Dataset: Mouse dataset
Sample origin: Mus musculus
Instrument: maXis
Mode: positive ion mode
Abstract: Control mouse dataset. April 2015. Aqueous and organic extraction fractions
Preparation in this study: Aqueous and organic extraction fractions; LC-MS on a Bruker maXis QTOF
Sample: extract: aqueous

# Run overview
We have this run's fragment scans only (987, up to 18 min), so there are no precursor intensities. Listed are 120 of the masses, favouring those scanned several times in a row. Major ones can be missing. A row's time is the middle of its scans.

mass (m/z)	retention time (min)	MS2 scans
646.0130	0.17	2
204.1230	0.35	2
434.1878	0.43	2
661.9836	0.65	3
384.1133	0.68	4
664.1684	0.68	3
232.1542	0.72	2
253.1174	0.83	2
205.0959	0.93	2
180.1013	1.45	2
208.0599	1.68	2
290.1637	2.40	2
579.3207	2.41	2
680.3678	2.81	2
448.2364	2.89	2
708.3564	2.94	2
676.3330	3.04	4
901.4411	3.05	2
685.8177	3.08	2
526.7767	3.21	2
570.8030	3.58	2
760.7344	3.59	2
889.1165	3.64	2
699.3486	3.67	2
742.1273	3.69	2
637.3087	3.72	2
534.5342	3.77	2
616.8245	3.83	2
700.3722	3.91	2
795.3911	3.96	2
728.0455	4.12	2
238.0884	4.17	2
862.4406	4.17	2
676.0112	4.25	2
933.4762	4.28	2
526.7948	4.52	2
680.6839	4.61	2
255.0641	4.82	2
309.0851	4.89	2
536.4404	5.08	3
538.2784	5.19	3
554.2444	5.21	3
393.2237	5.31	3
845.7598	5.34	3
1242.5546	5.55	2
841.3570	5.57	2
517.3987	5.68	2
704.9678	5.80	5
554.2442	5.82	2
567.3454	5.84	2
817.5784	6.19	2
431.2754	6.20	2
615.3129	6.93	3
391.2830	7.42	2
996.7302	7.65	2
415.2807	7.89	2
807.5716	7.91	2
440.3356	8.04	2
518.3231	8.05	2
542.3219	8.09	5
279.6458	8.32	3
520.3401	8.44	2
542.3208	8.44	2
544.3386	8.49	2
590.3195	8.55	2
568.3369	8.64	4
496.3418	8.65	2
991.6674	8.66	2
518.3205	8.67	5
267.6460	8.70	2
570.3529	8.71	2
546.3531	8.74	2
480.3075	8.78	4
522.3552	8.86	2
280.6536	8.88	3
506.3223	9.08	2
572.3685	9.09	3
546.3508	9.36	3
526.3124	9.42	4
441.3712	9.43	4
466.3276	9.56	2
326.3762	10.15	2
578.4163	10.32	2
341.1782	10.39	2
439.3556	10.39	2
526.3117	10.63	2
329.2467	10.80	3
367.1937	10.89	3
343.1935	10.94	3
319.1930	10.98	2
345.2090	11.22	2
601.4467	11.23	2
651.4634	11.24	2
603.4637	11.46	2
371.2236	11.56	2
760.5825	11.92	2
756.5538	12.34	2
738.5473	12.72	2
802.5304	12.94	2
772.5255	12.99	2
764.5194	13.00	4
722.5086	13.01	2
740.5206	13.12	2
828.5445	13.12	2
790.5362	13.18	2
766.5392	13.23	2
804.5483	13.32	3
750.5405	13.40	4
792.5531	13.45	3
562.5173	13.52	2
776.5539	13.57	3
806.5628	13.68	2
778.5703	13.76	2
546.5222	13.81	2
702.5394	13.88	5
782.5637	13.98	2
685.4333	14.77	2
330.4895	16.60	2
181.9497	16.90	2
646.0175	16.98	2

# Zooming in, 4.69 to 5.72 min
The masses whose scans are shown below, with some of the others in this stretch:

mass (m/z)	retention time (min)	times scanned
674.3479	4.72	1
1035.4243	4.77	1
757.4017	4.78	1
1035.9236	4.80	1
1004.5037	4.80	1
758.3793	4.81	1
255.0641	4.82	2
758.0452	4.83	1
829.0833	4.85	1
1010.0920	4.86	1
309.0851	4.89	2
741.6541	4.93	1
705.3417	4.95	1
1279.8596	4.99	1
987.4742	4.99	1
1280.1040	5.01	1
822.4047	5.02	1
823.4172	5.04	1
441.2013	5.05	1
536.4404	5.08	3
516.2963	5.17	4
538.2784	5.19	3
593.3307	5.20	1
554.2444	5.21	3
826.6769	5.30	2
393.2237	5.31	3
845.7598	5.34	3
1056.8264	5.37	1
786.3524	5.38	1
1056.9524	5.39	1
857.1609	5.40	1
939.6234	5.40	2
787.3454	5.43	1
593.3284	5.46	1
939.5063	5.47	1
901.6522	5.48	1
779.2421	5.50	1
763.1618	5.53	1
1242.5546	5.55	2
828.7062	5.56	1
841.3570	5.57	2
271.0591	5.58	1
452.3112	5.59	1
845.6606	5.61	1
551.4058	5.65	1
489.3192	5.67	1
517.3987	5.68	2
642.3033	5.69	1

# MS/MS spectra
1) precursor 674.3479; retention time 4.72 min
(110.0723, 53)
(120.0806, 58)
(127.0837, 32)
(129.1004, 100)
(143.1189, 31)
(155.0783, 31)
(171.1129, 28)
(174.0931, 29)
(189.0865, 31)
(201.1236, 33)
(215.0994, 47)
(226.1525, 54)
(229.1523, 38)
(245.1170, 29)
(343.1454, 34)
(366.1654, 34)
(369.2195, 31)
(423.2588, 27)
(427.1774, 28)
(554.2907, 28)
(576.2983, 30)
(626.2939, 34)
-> By mass alone: 120.0806 C8H10N+. Often a marker: 120.0806 (phenylalanine immonium); isomers are possible.

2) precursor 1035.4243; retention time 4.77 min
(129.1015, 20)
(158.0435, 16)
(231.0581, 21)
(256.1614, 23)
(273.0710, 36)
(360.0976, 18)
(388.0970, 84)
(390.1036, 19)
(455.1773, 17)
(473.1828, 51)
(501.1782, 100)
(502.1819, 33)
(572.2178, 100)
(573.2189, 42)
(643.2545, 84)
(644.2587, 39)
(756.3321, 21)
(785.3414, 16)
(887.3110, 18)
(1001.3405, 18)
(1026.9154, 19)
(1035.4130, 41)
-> Not annotated.

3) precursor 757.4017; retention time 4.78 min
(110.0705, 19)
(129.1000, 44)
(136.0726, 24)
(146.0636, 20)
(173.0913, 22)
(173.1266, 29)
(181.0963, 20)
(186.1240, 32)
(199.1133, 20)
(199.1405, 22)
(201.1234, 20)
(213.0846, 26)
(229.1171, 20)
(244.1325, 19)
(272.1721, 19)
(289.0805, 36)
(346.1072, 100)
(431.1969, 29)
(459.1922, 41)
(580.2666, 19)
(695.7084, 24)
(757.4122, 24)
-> By mass alone: 173.0913 C7H13N2O3+, 110.0705 C5H8N3+. Often a marker: 110.0705 (histidine immonium); isomers are possible.

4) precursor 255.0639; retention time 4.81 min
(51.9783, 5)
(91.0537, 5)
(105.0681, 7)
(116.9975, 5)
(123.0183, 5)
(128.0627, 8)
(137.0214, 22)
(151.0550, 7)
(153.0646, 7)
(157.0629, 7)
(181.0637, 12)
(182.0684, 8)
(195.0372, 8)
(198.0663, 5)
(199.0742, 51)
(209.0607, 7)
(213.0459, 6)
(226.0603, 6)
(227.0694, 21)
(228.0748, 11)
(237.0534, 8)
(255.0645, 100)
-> Ion formula C15H11O4+; adduct and structure open. Estimated probability 1.00.
Peak assignments: 91.0537: C7H7+; 181.0637: C13H9O+ (C2H2O3 lost); 198.0663: C13H10O2+•; 199.0742: C13H11O2+ (C2O2 lost); 226.0603: C14H10O3+•; 227.0694: C14H11O3+ (CO lost); 237.0534: C15H9O3+ (H2O lost); 255.0645: precursor
Ranked candidates for C15H10O4 [M+H]+: Hispidol, O=C1C(=Cc2ccc(O)cc2)Oc2cc(O)ccc21 (28%); Daidzein, O=c1c(-c2ccc(O)cc2)coc2cc(O)ccc12 (21%); O=C1C(=Cc2ccc(O)cc2)Oc2cccc(O)c21 (5%); none of these (46%)

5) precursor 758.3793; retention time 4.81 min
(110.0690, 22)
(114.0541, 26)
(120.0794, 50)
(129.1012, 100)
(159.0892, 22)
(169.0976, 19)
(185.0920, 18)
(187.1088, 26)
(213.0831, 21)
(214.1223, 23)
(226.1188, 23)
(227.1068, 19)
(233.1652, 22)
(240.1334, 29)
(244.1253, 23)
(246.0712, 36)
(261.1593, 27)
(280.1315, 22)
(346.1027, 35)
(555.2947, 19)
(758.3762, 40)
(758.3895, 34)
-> By mass alone: 114.0541 C5H8NO2+.

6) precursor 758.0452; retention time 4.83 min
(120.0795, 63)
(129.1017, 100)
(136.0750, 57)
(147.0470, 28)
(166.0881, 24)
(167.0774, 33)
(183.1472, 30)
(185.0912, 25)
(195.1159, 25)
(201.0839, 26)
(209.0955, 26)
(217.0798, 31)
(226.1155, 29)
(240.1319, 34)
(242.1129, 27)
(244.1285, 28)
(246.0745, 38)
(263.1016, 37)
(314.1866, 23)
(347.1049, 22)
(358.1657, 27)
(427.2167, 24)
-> By mass alone: 120.0795 C8H10N+. Often a marker: 120.0795 (phenylalanine immonium); isomers are possible.

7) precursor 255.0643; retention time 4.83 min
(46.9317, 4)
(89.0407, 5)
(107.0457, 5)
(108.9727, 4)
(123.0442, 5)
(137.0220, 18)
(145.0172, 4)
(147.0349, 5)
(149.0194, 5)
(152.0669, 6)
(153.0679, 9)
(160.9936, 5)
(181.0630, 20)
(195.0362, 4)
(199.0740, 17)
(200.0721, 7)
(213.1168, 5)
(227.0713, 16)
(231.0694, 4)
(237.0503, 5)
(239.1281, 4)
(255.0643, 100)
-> Ion formula C15H11O4+; adduct and structure open.

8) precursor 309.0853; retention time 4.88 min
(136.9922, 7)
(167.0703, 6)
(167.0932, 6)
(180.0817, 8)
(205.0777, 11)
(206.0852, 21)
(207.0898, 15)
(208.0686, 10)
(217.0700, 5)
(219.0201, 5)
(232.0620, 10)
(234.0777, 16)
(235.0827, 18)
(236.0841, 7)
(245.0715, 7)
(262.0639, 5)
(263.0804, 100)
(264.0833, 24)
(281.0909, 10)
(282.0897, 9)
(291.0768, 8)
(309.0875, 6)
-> [M+H]+ of C17H12N2O4, probably Flazin, O=C(O)c1cc2c([nH]c3ccccc32)c(-c2ccc(CO)o2)n1. Estimated probability 0.77. Likely class: Harmala alkaloids.
Peak assignments: 207.0898: C14H11N2+; 234.0777: C15H10N2O+•; 245.0715: C16H9N2O+ (CH2O2 + H2O lost); 263.0804: C16H11N2O2+ (CH2O2 lost); 281.0909: C16H13N2O3+ (CO lost); 291.0768: C17H11N2O3+ (H2O lost); 309.0875: precursor
Ranked candidates for C17H12N2O4 [M+H]+: Flazin, O=C(O)c1cc2c([nH]c3ccccc32)c(-c2ccc(CO)o2)n1 (77%); none of these (23%)

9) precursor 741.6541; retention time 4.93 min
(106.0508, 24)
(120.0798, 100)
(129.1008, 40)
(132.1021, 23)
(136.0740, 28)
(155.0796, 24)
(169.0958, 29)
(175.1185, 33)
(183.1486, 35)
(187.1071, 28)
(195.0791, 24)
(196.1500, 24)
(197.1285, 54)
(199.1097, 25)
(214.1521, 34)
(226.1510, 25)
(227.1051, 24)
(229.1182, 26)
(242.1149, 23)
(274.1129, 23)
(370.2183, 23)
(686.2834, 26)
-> By mass alone: 132.1021 C6H14NO2+, 120.0798 C8H10N+. Often a marker: 120.0798 (phenylalanine immonium); isomers are possible.

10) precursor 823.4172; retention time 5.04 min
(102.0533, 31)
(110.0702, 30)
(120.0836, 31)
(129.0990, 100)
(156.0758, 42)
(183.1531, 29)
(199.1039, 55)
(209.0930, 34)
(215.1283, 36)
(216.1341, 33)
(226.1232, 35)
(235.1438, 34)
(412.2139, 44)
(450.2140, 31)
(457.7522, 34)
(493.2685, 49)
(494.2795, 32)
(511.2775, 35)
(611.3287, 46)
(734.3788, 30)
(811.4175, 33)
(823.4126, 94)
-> By mass alone: 156.0758 C6H10N3O2+, 110.0702 C5H8N3+. Often a marker: 110.0702 (histidine immonium); isomers are possible.

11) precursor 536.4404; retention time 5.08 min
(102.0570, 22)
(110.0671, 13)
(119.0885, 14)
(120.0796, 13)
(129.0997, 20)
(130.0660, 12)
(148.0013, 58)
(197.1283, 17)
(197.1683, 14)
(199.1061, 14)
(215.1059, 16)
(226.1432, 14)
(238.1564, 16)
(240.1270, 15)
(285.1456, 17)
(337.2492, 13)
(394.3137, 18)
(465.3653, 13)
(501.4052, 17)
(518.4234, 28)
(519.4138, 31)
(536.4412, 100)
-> Best ion formula, uncertain: C31H58N3O4+.

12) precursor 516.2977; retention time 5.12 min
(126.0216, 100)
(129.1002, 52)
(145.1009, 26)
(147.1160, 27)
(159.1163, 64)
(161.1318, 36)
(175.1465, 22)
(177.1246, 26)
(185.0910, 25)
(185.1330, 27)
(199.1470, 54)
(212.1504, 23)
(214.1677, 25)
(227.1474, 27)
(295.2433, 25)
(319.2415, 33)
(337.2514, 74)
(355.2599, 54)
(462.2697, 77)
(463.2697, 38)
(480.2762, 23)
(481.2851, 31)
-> C26H46NO7S+; most likely C26H45NO7S as [M+H]+. No structure assigned. Estimated probability 0.94. Likely class: Steroids and steroid derivatives.
Peak assignments: 126.0216: C2H8NO3S+; 145.1009: C11H13+; 147.1160: C11H15+; 159.1163: C12H15+; 161.1318: C12H17+; 175.1465: C13H19+; 199.1470: C15H19+; 295.2433: C19H35S+; 319.2415: C24H31+; 337.2514: C24H33O+; 355.2599: C24H35O2+; 463.2697: C23H43O7S+ (C3H3N lost); 480.2762: C26H42NO5S+ (2 H2O lost); 481.2851: C26H43NO5S+•

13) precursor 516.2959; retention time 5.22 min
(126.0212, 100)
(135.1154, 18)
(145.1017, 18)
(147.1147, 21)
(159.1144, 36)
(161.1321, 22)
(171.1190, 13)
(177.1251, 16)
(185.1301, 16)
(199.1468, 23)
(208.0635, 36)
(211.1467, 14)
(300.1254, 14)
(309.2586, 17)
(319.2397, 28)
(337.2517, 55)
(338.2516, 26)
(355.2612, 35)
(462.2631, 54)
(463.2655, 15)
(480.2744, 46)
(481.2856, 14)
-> C26H45NO7S, [M+H]+: taurohyocholic acid or an isomer (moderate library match). CC(CCC(=O)NCCS(=O)(=O)O)C1CCC2C3C(O)C(O)C4CC(O)CCC4(C)C3CCC12C. Belongs to Steroids and steroid derivatives.
Peak assignments: 126.0212: C2H8NO3S+; 135.1154: C10H15+; 161.1321: C12H17+; 171.1190: C10H19S+; 199.1468: C15H19+; 208.0635: C7H14NO4S+; 211.1467: C16H19+; 300.1254: C14H22NO4S+; 309.2586: C20H37S+; 319.2397: C24H31+; 337.2517: C24H33O+; 355.2612: C24H35O2+; 480.2744: C26H42NO5S+ (2 H2O lost)

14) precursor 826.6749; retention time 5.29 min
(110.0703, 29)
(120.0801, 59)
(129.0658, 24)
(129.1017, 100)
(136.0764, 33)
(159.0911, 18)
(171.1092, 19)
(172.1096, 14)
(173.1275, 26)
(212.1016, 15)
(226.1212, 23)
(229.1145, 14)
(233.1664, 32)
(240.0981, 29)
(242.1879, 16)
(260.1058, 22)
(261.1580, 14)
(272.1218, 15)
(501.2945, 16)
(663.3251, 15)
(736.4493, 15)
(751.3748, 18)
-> By mass alone: 159.0911 C10H11N2+, 120.0801 C8H10N+, 110.0703 C5H8N3+. Often a marker: 159.0911 (tryptophan immonium), 120.0801 (phenylalanine immonium), 110.0703 (histidine immonium); isomers are possible.

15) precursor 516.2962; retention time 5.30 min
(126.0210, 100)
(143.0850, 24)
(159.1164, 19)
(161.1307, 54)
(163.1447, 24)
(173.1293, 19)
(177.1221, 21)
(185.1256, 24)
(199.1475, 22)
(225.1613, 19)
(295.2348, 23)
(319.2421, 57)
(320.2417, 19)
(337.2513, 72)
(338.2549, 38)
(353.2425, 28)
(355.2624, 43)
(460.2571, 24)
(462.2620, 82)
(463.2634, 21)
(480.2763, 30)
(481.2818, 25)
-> C26H46NO7S+; most likely C26H45NO7S as [M+H]+. No structure assigned. Estimated probability 0.82. Likely class: Steroids and steroid derivatives.
Peak assignments: 126.0210: C2H8NO3S+; 143.0850: C11H11+; 159.1164: C12H15+; 199.1475: C15H19+; 319.2421: C24H31+; 320.2417: C16H34NO5+; 337.2513: C24H33O+; 355.2624: C24H35O2+; 480.2763: C26H42NO5S+ (2 H2O lost); 481.2818: C26H43NO5S+•

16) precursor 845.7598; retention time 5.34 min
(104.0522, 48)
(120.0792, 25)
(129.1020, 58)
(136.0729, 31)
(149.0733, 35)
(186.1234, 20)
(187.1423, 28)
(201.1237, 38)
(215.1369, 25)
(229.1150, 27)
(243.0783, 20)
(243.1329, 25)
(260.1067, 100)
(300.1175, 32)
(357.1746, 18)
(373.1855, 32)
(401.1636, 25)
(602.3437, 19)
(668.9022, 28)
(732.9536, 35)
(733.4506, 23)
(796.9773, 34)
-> Unassigned.

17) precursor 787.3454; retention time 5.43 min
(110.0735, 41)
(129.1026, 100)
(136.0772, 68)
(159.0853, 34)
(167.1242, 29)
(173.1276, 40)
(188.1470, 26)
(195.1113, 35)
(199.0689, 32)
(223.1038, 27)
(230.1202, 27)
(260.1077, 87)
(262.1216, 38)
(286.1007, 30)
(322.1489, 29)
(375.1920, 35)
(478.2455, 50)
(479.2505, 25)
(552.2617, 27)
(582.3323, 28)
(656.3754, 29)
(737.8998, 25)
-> Unknown.

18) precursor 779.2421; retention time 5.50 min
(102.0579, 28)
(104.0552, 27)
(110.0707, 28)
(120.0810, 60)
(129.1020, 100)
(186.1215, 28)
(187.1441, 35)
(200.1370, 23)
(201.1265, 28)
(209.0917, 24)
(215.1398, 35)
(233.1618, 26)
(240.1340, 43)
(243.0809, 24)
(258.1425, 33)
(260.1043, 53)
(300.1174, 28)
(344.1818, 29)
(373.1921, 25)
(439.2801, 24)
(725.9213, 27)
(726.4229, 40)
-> By mass alone: 120.0810 C8H10N+. Often a marker: 120.0810 (phenylalanine immonium); isomers are possible.

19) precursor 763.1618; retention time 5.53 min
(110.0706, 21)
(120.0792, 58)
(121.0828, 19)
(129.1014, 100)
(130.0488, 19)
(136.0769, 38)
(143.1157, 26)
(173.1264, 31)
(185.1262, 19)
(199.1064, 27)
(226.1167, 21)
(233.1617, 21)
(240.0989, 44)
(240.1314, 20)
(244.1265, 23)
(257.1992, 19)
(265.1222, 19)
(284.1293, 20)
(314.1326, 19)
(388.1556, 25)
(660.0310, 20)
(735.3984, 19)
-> By mass alone: 130.0488 C5H8NO3+, 110.0706 C5H8N3+. Often a marker: 110.0706 (histidine immonium); isomers are possible.

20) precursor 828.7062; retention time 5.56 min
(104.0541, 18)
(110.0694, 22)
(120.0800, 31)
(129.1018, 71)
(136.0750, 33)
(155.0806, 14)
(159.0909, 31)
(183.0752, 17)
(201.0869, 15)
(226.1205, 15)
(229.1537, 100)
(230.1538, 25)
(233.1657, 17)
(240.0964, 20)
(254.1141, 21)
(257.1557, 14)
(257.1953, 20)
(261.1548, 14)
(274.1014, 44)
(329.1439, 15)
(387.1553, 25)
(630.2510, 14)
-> Best ion formula, uncertain: C52H94NO6+. Much of the strong signal is not assigned to this ion.

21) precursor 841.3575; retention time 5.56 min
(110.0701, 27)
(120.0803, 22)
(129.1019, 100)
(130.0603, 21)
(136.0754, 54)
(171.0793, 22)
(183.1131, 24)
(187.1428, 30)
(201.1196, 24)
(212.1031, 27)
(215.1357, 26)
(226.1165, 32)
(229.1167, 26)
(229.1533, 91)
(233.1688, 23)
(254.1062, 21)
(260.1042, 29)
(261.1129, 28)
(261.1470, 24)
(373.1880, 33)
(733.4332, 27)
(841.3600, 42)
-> By mass alone: 136.0754 C8H10NO+, 120.0803 C8H10N+, 110.0701 C5H8N3+. Often a marker: 136.0754 (tyrosine immonium), 120.0803 (phenylalanine immonium), 110.0701 (histidine immonium); isomers are possible.

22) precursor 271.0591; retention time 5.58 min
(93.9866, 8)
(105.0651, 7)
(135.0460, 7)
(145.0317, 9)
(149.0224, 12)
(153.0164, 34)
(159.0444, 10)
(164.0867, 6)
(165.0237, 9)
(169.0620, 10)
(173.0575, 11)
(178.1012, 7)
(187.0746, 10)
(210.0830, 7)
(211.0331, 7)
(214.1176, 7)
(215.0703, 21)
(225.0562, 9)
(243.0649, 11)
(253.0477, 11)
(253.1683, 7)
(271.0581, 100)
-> Ion formula C15H11O5+; adduct and structure open.

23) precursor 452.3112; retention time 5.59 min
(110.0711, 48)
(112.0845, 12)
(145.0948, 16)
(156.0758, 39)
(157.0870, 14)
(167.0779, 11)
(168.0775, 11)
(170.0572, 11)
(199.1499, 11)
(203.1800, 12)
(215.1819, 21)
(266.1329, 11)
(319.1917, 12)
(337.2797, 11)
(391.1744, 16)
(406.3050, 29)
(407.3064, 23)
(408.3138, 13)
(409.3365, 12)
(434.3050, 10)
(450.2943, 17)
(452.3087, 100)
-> C24H42N3O5+; most likely C24H41N3O5 as [M+H]+. No structure assigned.

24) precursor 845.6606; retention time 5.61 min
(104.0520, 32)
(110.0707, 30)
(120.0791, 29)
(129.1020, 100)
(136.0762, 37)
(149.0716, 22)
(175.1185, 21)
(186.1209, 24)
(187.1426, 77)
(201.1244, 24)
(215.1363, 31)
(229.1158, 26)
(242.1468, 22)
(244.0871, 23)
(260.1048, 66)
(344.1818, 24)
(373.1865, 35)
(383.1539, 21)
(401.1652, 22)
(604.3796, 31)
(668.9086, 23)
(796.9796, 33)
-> By mass alone: 136.0762 C8H10NO+. Often a marker: 136.0762 (tyrosine immonium); isomers are possible.

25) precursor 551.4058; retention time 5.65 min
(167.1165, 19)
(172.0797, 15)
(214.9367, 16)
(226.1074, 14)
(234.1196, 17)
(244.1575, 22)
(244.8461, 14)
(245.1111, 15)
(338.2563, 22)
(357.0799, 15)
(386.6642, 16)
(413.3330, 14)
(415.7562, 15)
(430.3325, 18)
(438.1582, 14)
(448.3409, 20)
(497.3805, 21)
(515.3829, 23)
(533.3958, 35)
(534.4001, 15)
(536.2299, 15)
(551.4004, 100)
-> Best ion formula, uncertain: C31H55N2O6+. A better scan would help confirm this.

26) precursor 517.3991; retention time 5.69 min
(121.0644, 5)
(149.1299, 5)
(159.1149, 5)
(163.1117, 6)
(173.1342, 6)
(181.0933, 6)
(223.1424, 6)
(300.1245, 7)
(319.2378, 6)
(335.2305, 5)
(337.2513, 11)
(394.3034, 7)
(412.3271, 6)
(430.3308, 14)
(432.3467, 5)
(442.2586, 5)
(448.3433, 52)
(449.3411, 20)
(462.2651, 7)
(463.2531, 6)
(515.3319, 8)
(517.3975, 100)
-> Candidate ion formulas, none certain: C31H53N2O4+ 0.16. By mass alone: 163.1117 C11H15O+.

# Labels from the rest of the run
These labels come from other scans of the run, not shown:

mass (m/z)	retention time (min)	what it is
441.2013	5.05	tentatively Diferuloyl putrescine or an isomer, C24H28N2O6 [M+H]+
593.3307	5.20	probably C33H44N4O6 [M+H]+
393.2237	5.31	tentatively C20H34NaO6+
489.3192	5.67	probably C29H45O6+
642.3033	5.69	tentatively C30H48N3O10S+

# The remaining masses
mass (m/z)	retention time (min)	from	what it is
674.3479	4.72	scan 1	no label
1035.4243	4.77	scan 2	no label
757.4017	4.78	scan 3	no label
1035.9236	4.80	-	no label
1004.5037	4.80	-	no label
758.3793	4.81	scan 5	no label
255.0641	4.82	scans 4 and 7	C15H11O4+
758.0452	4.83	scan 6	no label
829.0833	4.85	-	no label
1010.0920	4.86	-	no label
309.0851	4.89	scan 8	likely Flazin, C17H12N2O4 [M+H]+
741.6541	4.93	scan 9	no label
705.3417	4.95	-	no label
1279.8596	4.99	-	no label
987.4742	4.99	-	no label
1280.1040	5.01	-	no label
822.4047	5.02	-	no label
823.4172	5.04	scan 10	no label
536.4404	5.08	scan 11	tentatively C31H58N3O4+
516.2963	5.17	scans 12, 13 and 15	tentatively taurohyocholic acid or an isomer, C26H45NO7S [M+H]+
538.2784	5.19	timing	probably [M+Na]+ of the molecule that gives 516.2963 (tentatively taurohyocholic acid or an isomer)
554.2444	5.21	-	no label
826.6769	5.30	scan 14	no label
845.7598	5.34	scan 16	no label
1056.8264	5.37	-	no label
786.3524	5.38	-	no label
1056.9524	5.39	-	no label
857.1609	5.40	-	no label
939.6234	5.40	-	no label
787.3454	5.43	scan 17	no label
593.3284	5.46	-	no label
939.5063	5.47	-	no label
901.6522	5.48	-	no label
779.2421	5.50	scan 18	no label
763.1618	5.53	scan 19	no label
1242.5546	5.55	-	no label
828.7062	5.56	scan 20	tentatively C52H94NO6+ (the spectrum may be mixed)
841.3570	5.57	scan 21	no label
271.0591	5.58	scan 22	probably C15H11O5+
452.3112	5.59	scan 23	probably C24H41N3O5 [M+H]+
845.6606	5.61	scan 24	no label
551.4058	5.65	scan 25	tentatively C31H55N2O6+
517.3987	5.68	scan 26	no label

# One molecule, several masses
- At 5.17 min, 2 masses probably come from one molecule, tentatively taurohyocholic acid or an isomer (C26H45NO7S): 516.2963 [M+H]+ and 538.2784 [M+Na]+.